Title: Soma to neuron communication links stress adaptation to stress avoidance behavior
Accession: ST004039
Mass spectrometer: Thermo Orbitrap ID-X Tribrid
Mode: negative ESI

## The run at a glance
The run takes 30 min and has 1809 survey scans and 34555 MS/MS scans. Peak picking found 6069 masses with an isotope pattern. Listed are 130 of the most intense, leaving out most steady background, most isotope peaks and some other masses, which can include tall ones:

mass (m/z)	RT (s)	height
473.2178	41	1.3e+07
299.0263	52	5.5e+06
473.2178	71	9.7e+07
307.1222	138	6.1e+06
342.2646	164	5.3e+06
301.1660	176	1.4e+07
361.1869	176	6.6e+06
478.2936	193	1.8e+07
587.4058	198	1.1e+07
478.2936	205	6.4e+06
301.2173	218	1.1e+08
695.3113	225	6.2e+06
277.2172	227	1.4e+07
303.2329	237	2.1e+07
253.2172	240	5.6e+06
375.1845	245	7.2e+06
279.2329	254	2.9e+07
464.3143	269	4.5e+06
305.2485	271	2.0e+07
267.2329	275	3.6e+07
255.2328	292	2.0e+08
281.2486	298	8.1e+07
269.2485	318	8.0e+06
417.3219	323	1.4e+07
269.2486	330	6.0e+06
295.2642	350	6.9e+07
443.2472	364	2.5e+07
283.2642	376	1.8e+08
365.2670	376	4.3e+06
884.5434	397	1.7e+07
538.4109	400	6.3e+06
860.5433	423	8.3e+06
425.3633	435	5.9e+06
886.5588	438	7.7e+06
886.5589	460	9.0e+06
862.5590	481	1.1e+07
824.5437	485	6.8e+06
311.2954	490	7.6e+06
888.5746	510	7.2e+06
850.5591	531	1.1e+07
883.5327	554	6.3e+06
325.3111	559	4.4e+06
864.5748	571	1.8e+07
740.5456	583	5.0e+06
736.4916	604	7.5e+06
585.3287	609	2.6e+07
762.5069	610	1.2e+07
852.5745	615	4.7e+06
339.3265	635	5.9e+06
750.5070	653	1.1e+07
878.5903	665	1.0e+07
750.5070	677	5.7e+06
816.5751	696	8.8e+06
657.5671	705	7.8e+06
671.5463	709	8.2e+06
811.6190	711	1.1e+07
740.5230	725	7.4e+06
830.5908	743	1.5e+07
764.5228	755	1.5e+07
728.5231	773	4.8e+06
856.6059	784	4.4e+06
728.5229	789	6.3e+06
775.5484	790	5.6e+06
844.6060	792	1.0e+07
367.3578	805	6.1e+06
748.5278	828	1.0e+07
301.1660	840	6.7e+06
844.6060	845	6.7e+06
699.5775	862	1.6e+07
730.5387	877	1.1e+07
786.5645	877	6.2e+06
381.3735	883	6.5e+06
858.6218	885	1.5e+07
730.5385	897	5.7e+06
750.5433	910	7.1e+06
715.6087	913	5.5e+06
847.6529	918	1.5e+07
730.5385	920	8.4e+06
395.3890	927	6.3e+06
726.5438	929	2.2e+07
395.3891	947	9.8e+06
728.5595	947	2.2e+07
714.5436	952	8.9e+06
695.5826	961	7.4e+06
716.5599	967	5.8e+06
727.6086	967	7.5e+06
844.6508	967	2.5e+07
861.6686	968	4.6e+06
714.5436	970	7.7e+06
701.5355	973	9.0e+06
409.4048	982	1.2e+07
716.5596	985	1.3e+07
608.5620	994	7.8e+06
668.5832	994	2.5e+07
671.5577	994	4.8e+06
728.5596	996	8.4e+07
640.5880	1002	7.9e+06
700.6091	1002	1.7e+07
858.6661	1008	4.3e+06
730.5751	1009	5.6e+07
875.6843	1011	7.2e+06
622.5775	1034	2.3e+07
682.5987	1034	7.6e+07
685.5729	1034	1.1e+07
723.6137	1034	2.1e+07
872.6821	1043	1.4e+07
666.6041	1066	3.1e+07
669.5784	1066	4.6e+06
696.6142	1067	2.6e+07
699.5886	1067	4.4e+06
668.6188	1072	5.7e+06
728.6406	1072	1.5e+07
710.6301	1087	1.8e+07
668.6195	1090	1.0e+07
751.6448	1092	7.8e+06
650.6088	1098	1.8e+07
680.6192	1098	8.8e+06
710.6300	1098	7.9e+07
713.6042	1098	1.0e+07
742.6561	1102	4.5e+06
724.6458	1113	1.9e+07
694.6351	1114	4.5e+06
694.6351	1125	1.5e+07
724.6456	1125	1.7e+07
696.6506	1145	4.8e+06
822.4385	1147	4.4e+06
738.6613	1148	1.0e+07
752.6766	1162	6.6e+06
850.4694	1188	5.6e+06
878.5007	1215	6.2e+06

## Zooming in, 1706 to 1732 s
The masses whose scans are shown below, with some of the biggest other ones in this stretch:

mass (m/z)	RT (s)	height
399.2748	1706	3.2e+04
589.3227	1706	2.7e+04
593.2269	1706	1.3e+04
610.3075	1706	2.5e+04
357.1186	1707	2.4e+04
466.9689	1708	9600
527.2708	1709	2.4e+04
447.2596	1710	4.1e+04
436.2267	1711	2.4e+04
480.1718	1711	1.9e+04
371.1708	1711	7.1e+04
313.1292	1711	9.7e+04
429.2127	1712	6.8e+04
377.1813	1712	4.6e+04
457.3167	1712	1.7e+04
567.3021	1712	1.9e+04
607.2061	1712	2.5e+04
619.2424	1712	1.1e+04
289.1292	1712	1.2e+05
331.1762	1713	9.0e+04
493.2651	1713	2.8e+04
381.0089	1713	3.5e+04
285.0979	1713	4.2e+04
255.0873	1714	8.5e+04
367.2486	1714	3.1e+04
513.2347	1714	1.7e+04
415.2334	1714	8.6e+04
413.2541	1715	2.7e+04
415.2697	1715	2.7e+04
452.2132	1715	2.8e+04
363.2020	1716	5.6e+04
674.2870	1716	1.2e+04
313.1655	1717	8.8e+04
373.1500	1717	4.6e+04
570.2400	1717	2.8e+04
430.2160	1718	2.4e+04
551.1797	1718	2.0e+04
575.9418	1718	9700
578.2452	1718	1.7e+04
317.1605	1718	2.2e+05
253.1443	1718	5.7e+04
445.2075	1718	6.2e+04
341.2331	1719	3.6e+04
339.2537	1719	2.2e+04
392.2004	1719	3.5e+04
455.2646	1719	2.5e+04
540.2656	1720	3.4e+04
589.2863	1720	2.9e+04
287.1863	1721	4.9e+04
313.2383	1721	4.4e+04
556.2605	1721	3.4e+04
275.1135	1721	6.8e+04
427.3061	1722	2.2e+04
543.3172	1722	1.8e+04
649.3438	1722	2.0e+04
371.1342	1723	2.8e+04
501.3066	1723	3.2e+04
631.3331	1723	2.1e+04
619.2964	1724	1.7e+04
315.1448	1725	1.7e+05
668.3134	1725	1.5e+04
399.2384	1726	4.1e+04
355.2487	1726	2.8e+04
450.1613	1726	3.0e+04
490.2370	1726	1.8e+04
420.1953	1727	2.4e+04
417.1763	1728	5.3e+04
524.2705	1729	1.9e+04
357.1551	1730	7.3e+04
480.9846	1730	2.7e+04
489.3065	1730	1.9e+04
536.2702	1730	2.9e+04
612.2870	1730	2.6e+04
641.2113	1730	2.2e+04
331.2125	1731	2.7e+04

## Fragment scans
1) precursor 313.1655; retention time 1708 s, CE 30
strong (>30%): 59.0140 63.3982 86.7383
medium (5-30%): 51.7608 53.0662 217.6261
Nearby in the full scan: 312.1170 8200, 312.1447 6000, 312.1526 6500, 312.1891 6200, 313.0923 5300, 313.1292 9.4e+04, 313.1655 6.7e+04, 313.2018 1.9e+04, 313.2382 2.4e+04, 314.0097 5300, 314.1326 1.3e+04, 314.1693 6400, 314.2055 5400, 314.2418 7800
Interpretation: Ion formula C16H25O6-; adduct and structure open. This scan alone may not settle the call. The spectrum may be mixed.

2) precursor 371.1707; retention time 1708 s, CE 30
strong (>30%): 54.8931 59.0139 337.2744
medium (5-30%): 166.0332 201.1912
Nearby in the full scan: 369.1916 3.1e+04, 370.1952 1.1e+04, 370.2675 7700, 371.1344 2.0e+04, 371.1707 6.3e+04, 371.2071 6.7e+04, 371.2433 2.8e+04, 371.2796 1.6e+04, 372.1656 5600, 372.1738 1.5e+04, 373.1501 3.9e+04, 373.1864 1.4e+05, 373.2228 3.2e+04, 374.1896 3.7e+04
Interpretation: Ion formula probably C18H27O8-. The spectrum may be mixed.

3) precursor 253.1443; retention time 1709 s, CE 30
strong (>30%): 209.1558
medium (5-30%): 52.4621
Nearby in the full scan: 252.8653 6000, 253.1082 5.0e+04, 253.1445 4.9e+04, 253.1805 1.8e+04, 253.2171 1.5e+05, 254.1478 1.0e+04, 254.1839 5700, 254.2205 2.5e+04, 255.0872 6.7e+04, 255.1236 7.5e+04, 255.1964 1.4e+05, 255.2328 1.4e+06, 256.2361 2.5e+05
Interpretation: Ion formula C14H21O4-; adduct and structure open. This scan alone may not settle the call. The spectrum may be mixed.

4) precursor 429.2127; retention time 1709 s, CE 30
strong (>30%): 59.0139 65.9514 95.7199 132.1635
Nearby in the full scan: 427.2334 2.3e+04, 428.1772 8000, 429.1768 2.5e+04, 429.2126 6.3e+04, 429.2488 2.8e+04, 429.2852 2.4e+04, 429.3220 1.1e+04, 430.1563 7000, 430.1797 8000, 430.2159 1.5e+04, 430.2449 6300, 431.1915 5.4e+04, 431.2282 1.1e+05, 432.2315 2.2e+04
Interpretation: Ion formula probably C21H33O9-. This scan alone may not settle the call. Much of the strong signal is not assigned to this ion. The spectrum may be mixed.

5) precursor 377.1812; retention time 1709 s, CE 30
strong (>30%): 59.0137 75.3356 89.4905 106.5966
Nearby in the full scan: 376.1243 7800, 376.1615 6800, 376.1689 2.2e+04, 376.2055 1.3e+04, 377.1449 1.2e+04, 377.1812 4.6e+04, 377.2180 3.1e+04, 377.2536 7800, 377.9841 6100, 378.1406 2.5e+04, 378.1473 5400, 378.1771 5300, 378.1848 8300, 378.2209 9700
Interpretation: Ion formula C17H29O9-; adduct and structure open. This scan alone may not settle the call. Much of the strong signal is not assigned to this ion. The spectrum may be mixed.

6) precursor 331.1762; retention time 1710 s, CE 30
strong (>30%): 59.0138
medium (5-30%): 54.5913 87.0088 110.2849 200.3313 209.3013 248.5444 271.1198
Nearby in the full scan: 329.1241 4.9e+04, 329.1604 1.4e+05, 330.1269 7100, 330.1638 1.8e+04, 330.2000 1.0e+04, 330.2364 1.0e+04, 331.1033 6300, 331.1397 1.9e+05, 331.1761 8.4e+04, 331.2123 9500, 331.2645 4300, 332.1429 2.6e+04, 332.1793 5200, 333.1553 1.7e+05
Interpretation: Ion formula C16H27O7-; adduct and structure open. Estimated probability 0.98. The spectrum may be mixed.
Annotated peaks: 59.0138: C2H3O2- | 87.0088: C3H3O3-

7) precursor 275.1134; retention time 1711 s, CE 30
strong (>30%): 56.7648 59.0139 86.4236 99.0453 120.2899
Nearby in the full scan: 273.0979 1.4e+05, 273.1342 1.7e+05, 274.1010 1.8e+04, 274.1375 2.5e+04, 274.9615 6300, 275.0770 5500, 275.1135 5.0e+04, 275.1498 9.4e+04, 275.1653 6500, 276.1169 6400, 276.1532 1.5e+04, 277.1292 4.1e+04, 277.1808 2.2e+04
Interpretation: Ion formula probably C12H19O7-. Estimated probability 0.66. The spectrum may be mixed.
Annotated peaks: 59.0139: C2H3O2- | 99.0453: C5H7O2-

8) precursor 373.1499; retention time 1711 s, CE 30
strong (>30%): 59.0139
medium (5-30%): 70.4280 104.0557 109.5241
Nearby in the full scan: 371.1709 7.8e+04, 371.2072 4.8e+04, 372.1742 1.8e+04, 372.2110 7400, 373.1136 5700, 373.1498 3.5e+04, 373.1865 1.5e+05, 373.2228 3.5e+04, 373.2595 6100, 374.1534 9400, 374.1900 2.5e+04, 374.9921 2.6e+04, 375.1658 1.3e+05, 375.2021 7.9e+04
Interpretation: Ion formula C17H25O9-; adduct and structure open. This scan alone may not settle the call. Estimated probability 0.95. The spectrum may be mixed.
Annotated peaks: 59.0139: C2H3O2-

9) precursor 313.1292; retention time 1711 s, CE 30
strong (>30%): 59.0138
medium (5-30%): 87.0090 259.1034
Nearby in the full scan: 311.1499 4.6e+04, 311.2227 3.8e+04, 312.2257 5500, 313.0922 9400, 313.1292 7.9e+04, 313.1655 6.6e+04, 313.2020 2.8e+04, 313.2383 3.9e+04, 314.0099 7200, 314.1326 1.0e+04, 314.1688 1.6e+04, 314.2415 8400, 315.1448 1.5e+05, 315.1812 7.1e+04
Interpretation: Ion formula probably C15H21O7-. This scan alone may not settle the call. Estimated probability 0.71. The spectrum may be mixed.
Annotated peaks: 59.0138: C2H3O2- | 87.0090: C3H3O3-

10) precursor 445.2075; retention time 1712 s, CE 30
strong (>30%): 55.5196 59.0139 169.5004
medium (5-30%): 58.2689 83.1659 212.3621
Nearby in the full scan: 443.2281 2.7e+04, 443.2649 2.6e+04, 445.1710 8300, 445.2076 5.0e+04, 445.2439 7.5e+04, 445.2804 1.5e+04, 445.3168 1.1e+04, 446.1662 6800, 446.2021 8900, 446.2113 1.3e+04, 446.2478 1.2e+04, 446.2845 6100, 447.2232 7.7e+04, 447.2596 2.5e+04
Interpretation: Ion formula C21H33O10-; adduct and structure open. This ion alone may not settle the call. Much of the strong signal is not assigned to this ion. The spectrum may be mixed.

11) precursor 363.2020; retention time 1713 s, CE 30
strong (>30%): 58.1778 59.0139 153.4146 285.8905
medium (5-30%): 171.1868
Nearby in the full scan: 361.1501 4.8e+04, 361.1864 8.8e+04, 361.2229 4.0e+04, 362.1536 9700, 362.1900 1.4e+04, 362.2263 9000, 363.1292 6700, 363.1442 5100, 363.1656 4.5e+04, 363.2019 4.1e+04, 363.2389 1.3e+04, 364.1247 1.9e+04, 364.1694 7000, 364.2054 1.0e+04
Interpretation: Ion formula probably C17H31O8-. Much of the strong signal is not assigned to this ion. The spectrum may be mixed.

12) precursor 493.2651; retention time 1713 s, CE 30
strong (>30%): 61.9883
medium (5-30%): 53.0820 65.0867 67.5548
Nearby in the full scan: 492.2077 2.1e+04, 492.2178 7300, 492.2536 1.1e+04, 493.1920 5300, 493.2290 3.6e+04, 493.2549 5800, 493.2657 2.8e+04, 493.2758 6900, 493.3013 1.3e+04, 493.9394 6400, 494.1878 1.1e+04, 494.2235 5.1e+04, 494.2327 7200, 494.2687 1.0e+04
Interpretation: Ion formula probably C23H41O11-. This ion alone may not settle the call. Much of the strong signal is not assigned to this ion. The spectrum may be mixed.

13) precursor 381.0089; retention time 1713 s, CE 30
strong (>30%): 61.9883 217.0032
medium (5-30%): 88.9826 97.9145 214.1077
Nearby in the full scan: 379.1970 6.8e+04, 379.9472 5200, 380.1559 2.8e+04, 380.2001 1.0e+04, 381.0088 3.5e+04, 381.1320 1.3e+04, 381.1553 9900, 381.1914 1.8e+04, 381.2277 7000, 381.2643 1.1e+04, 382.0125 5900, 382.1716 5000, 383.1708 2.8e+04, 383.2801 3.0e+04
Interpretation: Tentative formulas, best first: C16H8ClF2N2O5- 0.17. The spectrum may be mixed.

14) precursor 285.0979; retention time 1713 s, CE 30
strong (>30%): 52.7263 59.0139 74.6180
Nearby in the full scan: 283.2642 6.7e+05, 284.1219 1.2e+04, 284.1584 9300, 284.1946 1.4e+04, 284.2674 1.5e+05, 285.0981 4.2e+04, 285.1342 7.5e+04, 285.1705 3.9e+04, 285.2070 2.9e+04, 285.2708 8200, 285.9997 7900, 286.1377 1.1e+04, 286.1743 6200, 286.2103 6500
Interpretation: Ion formula probably C13H17O7-. This scan alone may not settle the call. Estimated probability 0.87. The spectrum may be mixed.
Annotated peaks: 59.0139: C2H3O2-

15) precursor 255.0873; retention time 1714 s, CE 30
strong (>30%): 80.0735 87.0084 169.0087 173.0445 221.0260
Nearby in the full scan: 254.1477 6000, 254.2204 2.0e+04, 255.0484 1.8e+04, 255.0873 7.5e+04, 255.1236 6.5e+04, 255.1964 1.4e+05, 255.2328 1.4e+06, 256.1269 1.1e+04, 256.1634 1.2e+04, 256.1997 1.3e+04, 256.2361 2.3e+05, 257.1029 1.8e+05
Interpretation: Ion formula probably C12H15O6-. The spectrum may be mixed.

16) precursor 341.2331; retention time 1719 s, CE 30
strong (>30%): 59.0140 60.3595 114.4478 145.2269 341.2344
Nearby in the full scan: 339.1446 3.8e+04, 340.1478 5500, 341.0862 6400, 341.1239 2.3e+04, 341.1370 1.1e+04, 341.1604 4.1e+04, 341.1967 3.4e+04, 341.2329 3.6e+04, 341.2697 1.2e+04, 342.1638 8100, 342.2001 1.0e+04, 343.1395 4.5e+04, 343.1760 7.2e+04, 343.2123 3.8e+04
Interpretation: Ion formula probably C19H33O5-. This scan alone may not settle the call. The spectrum may be mixed.

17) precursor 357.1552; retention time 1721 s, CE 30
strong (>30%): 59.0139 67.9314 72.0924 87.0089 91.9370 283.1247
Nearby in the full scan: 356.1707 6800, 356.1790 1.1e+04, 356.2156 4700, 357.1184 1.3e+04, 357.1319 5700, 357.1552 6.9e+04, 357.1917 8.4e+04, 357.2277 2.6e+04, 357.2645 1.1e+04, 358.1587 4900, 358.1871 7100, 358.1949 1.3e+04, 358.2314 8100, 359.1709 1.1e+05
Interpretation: Ion formula C17H25O8-; adduct and structure open. This scan alone may not settle the call. Estimated probability 0.94. The spectrum may be mixed.
Annotated peaks: 59.0139: C2H3O2- | 87.0089: C3H3O3-

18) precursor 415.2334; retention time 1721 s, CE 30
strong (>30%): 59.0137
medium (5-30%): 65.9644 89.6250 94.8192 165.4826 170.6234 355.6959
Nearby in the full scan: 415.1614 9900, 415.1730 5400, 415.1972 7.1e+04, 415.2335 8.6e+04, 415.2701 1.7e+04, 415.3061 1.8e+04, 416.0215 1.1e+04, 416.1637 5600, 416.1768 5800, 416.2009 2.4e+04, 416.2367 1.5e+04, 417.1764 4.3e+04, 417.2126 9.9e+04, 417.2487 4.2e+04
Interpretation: Ion formula probably C21H35O8-. Much of the strong signal is not assigned to this ion. The spectrum may be mixed.

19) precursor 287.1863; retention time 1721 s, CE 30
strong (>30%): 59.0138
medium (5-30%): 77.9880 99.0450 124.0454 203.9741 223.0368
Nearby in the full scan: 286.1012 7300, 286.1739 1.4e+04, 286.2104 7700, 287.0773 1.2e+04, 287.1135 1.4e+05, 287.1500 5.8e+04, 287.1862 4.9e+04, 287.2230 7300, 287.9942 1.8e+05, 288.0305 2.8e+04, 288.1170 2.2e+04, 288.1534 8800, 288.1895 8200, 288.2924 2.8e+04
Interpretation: Ion formula C15H27O5-; adduct and structure open. This scan alone may not settle the call. Estimated probability 0.97. The spectrum may be mixed.
Annotated peaks: 59.0138: C2H3O2- | 99.0450: C5H7O2-

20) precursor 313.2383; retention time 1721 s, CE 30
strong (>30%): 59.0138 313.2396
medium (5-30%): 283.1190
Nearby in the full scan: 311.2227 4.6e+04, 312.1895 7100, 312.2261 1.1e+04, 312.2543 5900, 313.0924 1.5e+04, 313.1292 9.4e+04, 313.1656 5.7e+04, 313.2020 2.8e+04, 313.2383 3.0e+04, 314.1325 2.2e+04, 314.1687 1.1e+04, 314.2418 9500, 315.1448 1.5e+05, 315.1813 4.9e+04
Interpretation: Ion formula C18H33O4-; adduct and structure open. This scan alone may not settle the call. Estimated probability 0.93. The spectrum may be mixed.
Annotated peaks: 59.0138: C2H3O2- | 313.2396: C18H33O4- (precursor)

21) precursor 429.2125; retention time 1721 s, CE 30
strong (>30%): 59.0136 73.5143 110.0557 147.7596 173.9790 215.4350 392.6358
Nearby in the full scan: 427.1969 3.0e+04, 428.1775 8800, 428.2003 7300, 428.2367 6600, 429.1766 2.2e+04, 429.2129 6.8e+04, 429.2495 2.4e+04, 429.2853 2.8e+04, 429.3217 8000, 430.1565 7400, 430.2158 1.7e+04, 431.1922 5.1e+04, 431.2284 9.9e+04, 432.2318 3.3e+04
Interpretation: Ion formula probably C21H33O9-. This ion alone may not settle the call. Much of the strong signal is not assigned to this ion. The spectrum may be mixed.

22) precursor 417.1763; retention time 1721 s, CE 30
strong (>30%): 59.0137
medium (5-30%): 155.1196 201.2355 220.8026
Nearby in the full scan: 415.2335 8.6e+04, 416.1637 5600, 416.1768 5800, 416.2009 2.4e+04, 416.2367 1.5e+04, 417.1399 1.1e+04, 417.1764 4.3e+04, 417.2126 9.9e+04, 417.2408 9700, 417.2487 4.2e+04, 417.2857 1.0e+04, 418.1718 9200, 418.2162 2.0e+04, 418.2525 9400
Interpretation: Ion formula C19H29O10-; adduct and structure open. This scan alone may not settle the call. Estimated probability 0.96. The spectrum may be mixed.
Annotated peaks: 59.0137: C2H3O2-

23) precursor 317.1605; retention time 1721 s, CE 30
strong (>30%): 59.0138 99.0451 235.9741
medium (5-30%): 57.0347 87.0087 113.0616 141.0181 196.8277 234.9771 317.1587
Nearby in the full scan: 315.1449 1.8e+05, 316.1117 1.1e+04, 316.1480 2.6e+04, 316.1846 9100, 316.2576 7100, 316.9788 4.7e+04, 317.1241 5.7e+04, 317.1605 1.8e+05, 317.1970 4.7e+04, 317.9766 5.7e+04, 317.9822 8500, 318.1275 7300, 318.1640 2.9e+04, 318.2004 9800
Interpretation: Ion formula probably C15H25O7-. Estimated probability 0.84.
Annotated peaks: 57.0347: C3H5O- | 59.0138: C2H3O2- | 87.0087: C3H3O3- | 99.0451: C5H7O2- | 113.0616: C6H9O2- | 317.1587: C15H25O7- (precursor)

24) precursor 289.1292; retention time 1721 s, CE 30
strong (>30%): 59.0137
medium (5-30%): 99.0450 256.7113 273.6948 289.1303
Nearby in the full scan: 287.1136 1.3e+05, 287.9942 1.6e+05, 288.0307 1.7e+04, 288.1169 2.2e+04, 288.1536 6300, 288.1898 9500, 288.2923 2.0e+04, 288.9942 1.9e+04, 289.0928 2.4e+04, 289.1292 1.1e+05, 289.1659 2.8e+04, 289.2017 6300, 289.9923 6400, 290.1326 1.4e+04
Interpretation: Ion formula probably C13H21O7-. Estimated probability 0.75.
Annotated peaks: 59.0137: C2H3O2- | 99.0450: C5H7O2- | 289.1303: C13H21O7- (precursor)

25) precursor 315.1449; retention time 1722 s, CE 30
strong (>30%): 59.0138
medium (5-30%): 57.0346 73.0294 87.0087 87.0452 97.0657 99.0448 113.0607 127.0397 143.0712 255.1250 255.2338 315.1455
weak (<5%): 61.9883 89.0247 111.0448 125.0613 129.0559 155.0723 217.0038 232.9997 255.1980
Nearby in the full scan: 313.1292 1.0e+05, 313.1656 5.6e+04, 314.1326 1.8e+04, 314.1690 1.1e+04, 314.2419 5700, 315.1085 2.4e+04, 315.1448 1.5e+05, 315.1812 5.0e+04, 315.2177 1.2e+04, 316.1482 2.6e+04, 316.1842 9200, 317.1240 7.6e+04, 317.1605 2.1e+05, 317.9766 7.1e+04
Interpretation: Ion formula probably C15H23O7-. Estimated probability 0.69.
Annotated peaks: 57.0346: C3H5O- | 59.0138: C2H3O2- | 73.0294: C3H5O2- | 87.0087: C3H3O3- | 87.0452: C4H7O2- | 89.0247: C3H5O3- | 97.0657: C6H9O- | 99.0448: C5H7O2- | 111.0448: C6H7O2- | 113.0607: C6H9O2- | 127.0397: C6H7O3- | 143.0712: C7H11O3- | 315.1455: C15H23O7- (precursor)

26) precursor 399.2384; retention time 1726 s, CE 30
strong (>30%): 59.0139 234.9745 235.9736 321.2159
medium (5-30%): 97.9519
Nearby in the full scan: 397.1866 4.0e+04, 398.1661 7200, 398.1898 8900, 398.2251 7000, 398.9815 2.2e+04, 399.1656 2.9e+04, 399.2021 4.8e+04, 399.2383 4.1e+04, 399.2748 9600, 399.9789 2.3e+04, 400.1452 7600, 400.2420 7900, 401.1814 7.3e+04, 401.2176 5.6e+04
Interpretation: Ion formula probably C21H35O7-. Much of the strong signal is not assigned to this ion. The spectrum may be mixed.

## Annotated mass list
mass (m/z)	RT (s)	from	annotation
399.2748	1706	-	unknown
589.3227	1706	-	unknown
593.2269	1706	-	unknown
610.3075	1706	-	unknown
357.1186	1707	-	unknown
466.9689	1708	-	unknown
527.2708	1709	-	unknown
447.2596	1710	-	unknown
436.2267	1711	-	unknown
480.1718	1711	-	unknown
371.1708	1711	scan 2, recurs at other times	tentatively C18H27O8- (the spectrum may be mixed) (perhaps background, or a peak's tail)
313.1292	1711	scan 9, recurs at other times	tentatively C15H21O7- (the spectrum may be mixed) (perhaps background, or a peak's tail)
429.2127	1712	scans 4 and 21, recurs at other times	tentatively C21H33O9- (the spectrum may be mixed) (perhaps background, or a peak's tail)
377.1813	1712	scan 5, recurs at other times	probably C17H29O9- (the spectrum may be mixed) (perhaps background, or a peak's tail)
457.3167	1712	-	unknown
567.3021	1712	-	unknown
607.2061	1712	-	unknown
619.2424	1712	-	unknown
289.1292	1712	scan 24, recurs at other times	tentatively C13H21O7- (perhaps background, or a peak's tail)
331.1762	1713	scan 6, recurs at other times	C16H27O7- (the spectrum may be mixed) (perhaps background, or a peak's tail)
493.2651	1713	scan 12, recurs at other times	tentatively C23H41O11- (the spectrum may be mixed) (perhaps background, or a peak's tail)
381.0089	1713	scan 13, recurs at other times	unknown (perhaps background, or a peak's tail)
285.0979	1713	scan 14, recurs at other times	tentatively C13H17O7- (the spectrum may be mixed) (perhaps background, or a peak's tail)
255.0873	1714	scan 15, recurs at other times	tentatively C12H15O6- (the spectrum may be mixed) (perhaps background, or a peak's tail)
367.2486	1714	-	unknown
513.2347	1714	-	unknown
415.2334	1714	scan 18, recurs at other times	tentatively C21H35O8- (the spectrum may be mixed) (perhaps background, or a peak's tail)
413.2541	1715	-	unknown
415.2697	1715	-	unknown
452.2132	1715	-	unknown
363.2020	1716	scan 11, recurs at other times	tentatively C17H31O8- (the spectrum may be mixed) (perhaps background, or a peak's tail)
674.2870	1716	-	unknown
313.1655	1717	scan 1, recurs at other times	probably C16H25O6- (the spectrum may be mixed) (perhaps background, or a peak's tail)
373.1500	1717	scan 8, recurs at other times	probably C17H25O9- (the spectrum may be mixed) (perhaps background, or a peak's tail)
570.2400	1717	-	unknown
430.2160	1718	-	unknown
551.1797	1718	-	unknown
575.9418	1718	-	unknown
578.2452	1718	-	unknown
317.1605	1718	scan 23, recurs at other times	tentatively C15H25O7- (perhaps background, or a peak's tail)
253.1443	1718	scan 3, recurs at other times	probably C14H21O4- (the spectrum may be mixed) (perhaps background, or a peak's tail)
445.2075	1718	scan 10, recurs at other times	probably C21H33O10- (the spectrum may be mixed) (perhaps background, or a peak's tail)
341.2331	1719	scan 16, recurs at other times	tentatively C19H33O5- (the spectrum may be mixed) (perhaps background, or a peak's tail)
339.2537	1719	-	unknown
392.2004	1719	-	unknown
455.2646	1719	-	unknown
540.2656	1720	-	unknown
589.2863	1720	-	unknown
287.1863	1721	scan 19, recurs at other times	probably C15H27O5- (the spectrum may be mixed) (perhaps background, or a peak's tail)
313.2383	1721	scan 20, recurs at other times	probably C18H33O4- (the spectrum may be mixed) (perhaps background, or a peak's tail)
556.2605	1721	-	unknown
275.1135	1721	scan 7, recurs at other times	tentatively C12H19O7- (the spectrum may be mixed) (perhaps background, or a peak's tail)
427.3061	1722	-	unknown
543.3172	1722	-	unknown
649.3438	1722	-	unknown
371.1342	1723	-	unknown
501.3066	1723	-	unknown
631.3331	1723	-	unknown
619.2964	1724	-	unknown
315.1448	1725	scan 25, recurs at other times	tentatively C15H23O7- (perhaps background, or a peak's tail)
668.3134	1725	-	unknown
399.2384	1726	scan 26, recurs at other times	tentatively C21H35O7- (the spectrum may be mixed) (perhaps background, or a peak's tail)
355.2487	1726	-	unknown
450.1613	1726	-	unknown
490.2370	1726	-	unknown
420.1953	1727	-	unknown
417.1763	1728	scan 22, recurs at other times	probably C19H29O10- (the spectrum may be mixed) (perhaps background, or a peak's tail)
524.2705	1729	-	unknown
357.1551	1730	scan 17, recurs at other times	probably C17H25O8- (the spectrum may be mixed) (perhaps background, or a peak's tail)
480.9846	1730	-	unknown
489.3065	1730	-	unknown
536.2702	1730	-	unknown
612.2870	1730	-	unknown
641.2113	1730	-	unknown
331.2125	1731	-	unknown